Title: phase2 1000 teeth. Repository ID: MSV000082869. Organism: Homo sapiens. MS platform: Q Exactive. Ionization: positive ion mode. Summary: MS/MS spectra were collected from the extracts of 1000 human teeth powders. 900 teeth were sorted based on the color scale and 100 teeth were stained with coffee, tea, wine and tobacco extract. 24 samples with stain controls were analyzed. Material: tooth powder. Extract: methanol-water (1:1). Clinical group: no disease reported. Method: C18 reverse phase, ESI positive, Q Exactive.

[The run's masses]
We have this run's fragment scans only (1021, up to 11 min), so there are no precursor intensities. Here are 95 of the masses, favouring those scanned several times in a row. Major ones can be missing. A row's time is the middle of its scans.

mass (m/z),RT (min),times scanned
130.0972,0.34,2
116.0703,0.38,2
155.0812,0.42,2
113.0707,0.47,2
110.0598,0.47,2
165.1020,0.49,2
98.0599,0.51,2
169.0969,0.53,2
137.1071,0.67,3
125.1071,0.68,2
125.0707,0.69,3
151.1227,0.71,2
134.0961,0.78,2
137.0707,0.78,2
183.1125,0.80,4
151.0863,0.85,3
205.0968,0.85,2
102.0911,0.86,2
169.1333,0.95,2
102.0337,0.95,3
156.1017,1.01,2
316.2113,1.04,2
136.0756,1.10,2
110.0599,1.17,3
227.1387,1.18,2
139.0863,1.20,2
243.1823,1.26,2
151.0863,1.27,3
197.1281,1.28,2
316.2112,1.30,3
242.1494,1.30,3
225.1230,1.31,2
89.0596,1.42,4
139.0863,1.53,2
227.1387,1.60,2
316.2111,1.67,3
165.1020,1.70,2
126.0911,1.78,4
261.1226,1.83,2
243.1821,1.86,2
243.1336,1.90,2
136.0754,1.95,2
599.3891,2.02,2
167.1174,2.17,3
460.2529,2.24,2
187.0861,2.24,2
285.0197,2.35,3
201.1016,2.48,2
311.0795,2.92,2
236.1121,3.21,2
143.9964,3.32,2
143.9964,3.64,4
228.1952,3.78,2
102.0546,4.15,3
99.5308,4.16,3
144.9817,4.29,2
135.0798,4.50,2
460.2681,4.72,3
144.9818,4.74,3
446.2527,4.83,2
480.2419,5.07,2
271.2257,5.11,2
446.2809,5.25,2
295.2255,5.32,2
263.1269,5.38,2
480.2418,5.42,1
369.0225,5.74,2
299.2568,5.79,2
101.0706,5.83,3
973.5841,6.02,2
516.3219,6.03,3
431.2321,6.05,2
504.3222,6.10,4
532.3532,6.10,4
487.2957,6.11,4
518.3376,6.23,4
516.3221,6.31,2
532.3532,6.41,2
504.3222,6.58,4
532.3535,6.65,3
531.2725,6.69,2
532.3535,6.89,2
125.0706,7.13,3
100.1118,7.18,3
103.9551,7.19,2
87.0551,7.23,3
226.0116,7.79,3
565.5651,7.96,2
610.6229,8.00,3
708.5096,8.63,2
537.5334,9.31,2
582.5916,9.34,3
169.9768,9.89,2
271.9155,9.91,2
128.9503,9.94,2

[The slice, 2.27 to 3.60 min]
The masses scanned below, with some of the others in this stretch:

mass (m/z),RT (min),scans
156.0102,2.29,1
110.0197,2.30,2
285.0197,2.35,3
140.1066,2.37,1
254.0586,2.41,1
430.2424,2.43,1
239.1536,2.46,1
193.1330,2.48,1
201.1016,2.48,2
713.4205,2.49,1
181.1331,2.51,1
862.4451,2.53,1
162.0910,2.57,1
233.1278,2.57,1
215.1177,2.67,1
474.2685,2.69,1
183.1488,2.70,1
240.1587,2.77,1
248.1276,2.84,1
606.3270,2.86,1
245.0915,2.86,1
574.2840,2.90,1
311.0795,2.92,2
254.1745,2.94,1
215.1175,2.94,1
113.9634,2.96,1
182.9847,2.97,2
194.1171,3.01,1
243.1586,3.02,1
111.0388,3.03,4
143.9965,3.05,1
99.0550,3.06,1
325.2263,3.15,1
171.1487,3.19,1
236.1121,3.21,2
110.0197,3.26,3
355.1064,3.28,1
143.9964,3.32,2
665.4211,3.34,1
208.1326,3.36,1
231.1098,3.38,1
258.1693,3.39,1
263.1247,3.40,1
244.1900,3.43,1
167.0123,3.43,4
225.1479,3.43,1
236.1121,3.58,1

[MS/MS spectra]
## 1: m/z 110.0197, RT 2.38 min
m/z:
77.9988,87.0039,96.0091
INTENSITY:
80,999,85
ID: Likely inorganic or metal-containing ion. This scan alone may not settle the call. (p = 0.90)

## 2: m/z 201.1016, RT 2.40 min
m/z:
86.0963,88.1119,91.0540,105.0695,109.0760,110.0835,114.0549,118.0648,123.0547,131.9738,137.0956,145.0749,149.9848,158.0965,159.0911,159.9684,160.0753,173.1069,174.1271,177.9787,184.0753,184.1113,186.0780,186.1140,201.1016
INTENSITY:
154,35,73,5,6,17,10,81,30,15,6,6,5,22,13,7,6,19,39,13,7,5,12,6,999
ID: Likely formula C12H12N2O ([M+H]+, ion C12H13N2O+). (p = 0.74).
Fragment ions:
m/z 201.1016 C12H13N2O+ precursor
m/z 184.0753 C12H10NO+
m/z 173.1069 C11H13N2+
m/z 160.0753 C10H10NO+
m/z 159.0911 C10H11N2+
m/z 158.0965 C11H12N+
m/z 123.0547 C6H7N2O+
m/z 118.0648 C8H8N+
m/z 91.0540 C7H7+

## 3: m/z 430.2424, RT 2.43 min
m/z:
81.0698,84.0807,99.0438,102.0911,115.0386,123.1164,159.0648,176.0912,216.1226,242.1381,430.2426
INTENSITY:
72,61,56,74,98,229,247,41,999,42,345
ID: [M+H]+ of C21H35NO8, probably COC(=O)CCC(=O)OCCN1C(C)(C)CC(OC(=O)CCC(=O)OC)CC1(C)C. (p = 0.78).
Possible structures for C21H35NO8 [M+H]+ (probability):
COC(=O)CCC(=O)OCCN1C(C)(C)CC(OC(=O)CCC(=O)OC)CC1(C)C (78%)
other (22%)
Fragment ions:
m/z 430.2426 C21H36NO8+ precursor
m/z 242.1381 C12H20NO4+
m/z 216.1226 C10H18NO4+
m/z 176.0912 C7H14NO4+
m/z 159.0648 C7H11O4+ (piece *CCOC(=O)CCC(=O)OC)
m/z 123.1164 C9H15+
m/z 115.0386 C5H7O3+ (piece *C(=O)CCC(=O)OC)
m/z 102.0911 C5H12NO+
m/z 99.0438 C5H7O2+
m/z 84.0807 C5H10N+ tetrahydropyridinium (piperidine type)
m/z 81.0698 C6H9+

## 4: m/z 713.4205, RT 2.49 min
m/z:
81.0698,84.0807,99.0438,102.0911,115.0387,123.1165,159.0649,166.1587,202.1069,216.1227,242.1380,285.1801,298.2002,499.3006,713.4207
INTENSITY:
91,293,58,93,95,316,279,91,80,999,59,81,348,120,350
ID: Best ion formula, uncertain: C36H61N2O12+. (p = 0.67).
Fragment ions:
m/z 713.4207 C36H61N2O12+ precursor
m/z 499.3006 C25H43N2O8+
m/z 298.2002 C16H28NO4+
m/z 285.1801 C14H25N2O4+
m/z 242.1380 C12H20NO4+
m/z 216.1227 C10H18NO4+
m/z 202.1069 C9H16NO4+
m/z 166.1587 C11H20N+
m/z 159.0649 C7H11O4+
m/z 123.1165 C9H15+
m/z 115.0387 C5H7O3+
m/z 102.0911 C5H12NO+
m/z 99.0438 C5H7O2+
m/z 84.0807 C5H10N+
m/z 81.0698 C6H9+

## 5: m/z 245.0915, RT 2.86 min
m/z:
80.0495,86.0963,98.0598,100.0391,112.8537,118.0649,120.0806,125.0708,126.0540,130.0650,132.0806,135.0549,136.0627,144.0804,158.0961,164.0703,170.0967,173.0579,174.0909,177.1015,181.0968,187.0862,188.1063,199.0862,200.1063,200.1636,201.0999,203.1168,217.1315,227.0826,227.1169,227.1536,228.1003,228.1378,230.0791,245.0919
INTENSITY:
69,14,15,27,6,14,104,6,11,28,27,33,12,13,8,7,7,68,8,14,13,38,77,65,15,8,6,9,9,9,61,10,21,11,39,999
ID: Best ion formula, uncertain: C13H13N2O3+. (p = 0.81).
Fragment ions:
m/z 245.0919 C13H13N2O3+ precursor
m/z 199.0862 C12H11N2O+
m/z 187.0862 C11H11N2O+
m/z 174.0909 C11H12NO+
m/z 170.0967 C12H12N+
m/z 164.0703 C9H10NO2+
m/z 158.0961 C11H12N+
m/z 144.0804 C10H10N+
m/z 136.0627 C7H8N2O+•
m/z 135.0549 C7H7N2O+
m/z 132.0806 C9H10N+
m/z 130.0650 C9H8N+
m/z 126.0540 C6H8NO2+
m/z 125.0708 C6H9N2O+
m/z 120.0806 C8H10N+
m/z 118.0649 C8H8N+
m/z 100.0391 C4H6NO2+
m/z 98.0598 C5H8NO+
m/z 80.0495 C5H6N+

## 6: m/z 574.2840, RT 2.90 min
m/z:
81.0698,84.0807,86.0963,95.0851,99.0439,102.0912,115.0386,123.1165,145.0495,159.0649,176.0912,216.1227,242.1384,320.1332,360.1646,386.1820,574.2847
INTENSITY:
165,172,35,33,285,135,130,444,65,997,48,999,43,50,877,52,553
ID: Best ion formula, uncertain: C27H44NO12+. (p = 0.78).
Fragment ions:
m/z 574.2847 C27H44NO12+ precursor
m/z 386.1820 C18H28NO8+
m/z 360.1646 C16H26NO8+
m/z 320.1332 C13H22NO8+
m/z 242.1384 C12H20NO4+
m/z 216.1227 C10H18NO4+
m/z 176.0912 C7H14NO4+
m/z 159.0649 C7H11O4+
m/z 145.0495 C6H9O4+
m/z 123.1165 C9H15+
m/z 115.0386 C5H7O3+
m/z 102.0912 C5H12NO+
m/z 99.0439 C5H7O2+
m/z 84.0807 C5H10N+
m/z 81.0698 C6H9+

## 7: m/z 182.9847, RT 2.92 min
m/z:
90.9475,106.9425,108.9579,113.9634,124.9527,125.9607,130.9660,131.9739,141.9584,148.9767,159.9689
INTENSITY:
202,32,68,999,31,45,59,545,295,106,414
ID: Likely inorganic or metal-containing ion. (p = 0.80)

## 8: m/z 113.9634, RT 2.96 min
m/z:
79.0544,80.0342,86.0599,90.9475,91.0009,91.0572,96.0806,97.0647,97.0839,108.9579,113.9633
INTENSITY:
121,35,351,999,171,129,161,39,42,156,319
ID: No confident match or formula.

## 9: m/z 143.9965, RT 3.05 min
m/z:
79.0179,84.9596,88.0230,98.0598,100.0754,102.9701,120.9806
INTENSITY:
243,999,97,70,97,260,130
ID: Probably not a sample metabolite as such: calcium adduct ion, CaC3H6NO3+. (p = 0.58)

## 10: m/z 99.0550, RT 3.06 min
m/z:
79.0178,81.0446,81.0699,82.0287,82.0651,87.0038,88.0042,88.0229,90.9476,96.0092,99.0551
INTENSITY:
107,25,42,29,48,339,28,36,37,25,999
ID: Best ion formula, uncertain: C4H7N2O+.

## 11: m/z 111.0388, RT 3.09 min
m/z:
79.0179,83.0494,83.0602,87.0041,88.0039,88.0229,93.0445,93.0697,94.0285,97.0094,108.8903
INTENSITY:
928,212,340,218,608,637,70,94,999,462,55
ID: Not annotated.

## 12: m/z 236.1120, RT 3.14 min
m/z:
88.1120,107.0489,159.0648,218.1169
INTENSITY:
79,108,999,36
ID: [M+NH4]+ of C9H14O6, probably triacetin, CC(=O)OCC(COC(C)=O)OC(C)=O. (p = 0.80).
Possible structures for C9H14O6 [M+NH4]+ (probability):
triacetin, CC(=O)OCC(COC(C)=O)OC(C)=O (80%)
1,1-diacetyloxypropan-2-yl acetate, CC(=O)OC(C)C(OC(C)=O)OC(C)=O (4%)
other (16%)
Fragment ions:
m/z 159.0648 C7H11O4+
m/z 107.0489 C7H7O+

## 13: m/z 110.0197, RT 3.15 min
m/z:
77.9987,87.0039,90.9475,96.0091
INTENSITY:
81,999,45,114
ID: Likely inorganic or metal-containing ion. (p = 0.92)

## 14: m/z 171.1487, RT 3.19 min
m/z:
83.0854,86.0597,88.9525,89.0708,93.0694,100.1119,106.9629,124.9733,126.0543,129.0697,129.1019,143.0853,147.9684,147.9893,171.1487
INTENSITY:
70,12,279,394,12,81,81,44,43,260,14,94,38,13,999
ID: Likely formula C9H18N2O ([M+H]+, ion C9H19N2O+).

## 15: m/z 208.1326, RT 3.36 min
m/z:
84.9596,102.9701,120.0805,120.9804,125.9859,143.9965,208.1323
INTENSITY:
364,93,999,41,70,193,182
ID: Best ion formula, uncertain: C12H18NO2+. (p = 0.81).
Fragment ions:
m/z 208.1323 C12H18NO2+ precursor
m/z 120.0805 C8H10N+

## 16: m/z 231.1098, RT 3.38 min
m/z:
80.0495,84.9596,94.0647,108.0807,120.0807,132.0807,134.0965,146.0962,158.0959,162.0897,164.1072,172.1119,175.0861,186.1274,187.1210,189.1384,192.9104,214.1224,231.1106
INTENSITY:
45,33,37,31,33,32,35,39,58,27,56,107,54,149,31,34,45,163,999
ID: Composition C11H16N2NaO2+; not identified further. Another ion of the same compound would help confirm this.

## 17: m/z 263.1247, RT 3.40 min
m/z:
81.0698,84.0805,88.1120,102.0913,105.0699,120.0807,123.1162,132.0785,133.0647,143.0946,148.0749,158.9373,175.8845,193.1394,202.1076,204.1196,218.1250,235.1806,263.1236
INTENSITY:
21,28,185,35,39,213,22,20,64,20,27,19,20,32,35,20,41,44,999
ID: Low-mass fragments fit 123.1162 C9H15+, 120.0807 C8H10N+, 105.0699 C8H9+, 102.0913 C5H12NO+, 88.1120 C5H14N+, 84.0805 C5H10N+, 81.0698 C6H9+.

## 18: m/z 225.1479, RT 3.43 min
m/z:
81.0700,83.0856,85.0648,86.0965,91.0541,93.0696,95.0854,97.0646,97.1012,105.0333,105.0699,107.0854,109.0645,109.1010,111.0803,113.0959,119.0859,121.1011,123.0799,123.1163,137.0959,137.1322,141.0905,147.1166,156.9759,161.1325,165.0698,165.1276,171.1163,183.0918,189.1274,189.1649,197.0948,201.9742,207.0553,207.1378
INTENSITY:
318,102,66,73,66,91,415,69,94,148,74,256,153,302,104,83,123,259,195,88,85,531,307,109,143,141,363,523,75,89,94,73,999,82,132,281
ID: Composition C13H21O3+; not identified further. (p = 0.99).
Fragment ions:
m/z 207.1378 C13H19O2+
m/z 189.1274 C13H17O+
m/z 171.1163 C13H15+
m/z 165.1276 C11H17O+
m/z 161.1325 C12H17+
m/z 147.1166 C11H15+
m/z 141.0905 C8H13O2+
m/z 137.1322 C10H17+
m/z 137.0959 C9H13O+
m/z 123.1163 C9H15+
m/z 123.0799 C8H11O+
m/z 121.1011 C9H13+
m/z 119.0859 C9H11+
m/z 113.0959 C7H13O+
m/z 111.0803 C7H11O+
m/z 109.1010 C8H13+
m/z 109.0645 C7H9O+
m/z 107.0854 C8H11+
m/z 105.0699 C8H9+
m/z 105.0333 C7H5O+
m/z 97.1012 C7H13+
m/z 97.0646 C6H9O+
m/z 95.0854 C7H11+
m/z 93.0696 C7H9+
m/z 91.0541 C7H7+
m/z 85.0648 C5H9O+
m/z 83.0856 C6H11+
m/z 81.0700 C6H9+

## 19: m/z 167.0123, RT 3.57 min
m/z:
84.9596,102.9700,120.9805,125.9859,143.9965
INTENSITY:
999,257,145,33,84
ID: Likely inorganic or metal-containing ion. (p = 0.80)

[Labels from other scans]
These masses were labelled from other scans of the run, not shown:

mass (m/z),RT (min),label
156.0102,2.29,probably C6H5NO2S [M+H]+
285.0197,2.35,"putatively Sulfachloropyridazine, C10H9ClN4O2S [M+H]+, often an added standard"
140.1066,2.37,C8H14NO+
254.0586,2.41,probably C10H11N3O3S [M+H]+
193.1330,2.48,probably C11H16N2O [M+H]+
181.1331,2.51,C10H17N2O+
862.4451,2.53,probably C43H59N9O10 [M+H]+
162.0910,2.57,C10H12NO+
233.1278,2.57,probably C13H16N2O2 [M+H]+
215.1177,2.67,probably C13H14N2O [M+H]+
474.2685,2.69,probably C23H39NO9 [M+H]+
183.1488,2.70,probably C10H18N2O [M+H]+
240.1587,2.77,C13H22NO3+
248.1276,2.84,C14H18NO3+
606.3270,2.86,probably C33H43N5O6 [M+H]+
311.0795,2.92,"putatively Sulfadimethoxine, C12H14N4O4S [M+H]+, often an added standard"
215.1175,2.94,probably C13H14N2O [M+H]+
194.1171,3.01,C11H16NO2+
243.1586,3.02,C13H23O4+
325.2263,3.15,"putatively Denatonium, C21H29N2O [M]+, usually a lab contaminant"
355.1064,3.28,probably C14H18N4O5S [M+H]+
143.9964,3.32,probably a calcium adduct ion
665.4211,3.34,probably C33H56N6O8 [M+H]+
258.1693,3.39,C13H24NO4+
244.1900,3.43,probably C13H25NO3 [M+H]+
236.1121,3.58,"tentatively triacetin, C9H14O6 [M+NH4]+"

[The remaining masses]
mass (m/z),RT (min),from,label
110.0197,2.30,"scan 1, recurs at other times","probably an inorganic or metal-containing ion (perhaps background, or a peak's tail)"
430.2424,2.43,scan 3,"likely COC(=O)CCC(=O)OCCN1C(C)(C)CC(OC(=O)CCC(=O)OC)CC1(C)C, C21H35NO8 [M+H]+, usually a lab contaminant"
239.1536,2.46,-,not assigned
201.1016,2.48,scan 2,probably C12H12N2O [M+H]+
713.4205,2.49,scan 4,tentatively C36H61N2O12+
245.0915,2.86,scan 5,tentatively C13H13N2O3+
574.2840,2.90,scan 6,tentatively C27H44NO12+
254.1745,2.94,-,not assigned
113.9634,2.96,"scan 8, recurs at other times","not assigned (perhaps background, or a peak's tail)"
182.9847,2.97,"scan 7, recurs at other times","probably an inorganic or metal-containing ion (perhaps background, or a peak's tail)"
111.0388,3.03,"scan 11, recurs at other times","not assigned (perhaps background, or a peak's tail)"
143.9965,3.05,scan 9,probably a calcium adduct ion
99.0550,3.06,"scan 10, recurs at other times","tentatively C4H7N2O+ (perhaps background, or a peak's tail)"
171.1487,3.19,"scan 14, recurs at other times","probably C9H18N2O [M+H]+ (perhaps background, or a peak's tail)"
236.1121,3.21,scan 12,"likely triacetin, C9H14O6 [M+NH4]+"
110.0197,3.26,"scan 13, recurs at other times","probably an inorganic or metal-containing ion (perhaps background, or a peak's tail)"
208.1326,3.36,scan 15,tentatively C12H18NO2+
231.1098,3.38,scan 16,probably C11H16N2NaO2+
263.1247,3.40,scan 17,not assigned
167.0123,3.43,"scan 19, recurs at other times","probably an inorganic or metal-containing ion (perhaps background, or a peak's tail)"
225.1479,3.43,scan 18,C13H21O3+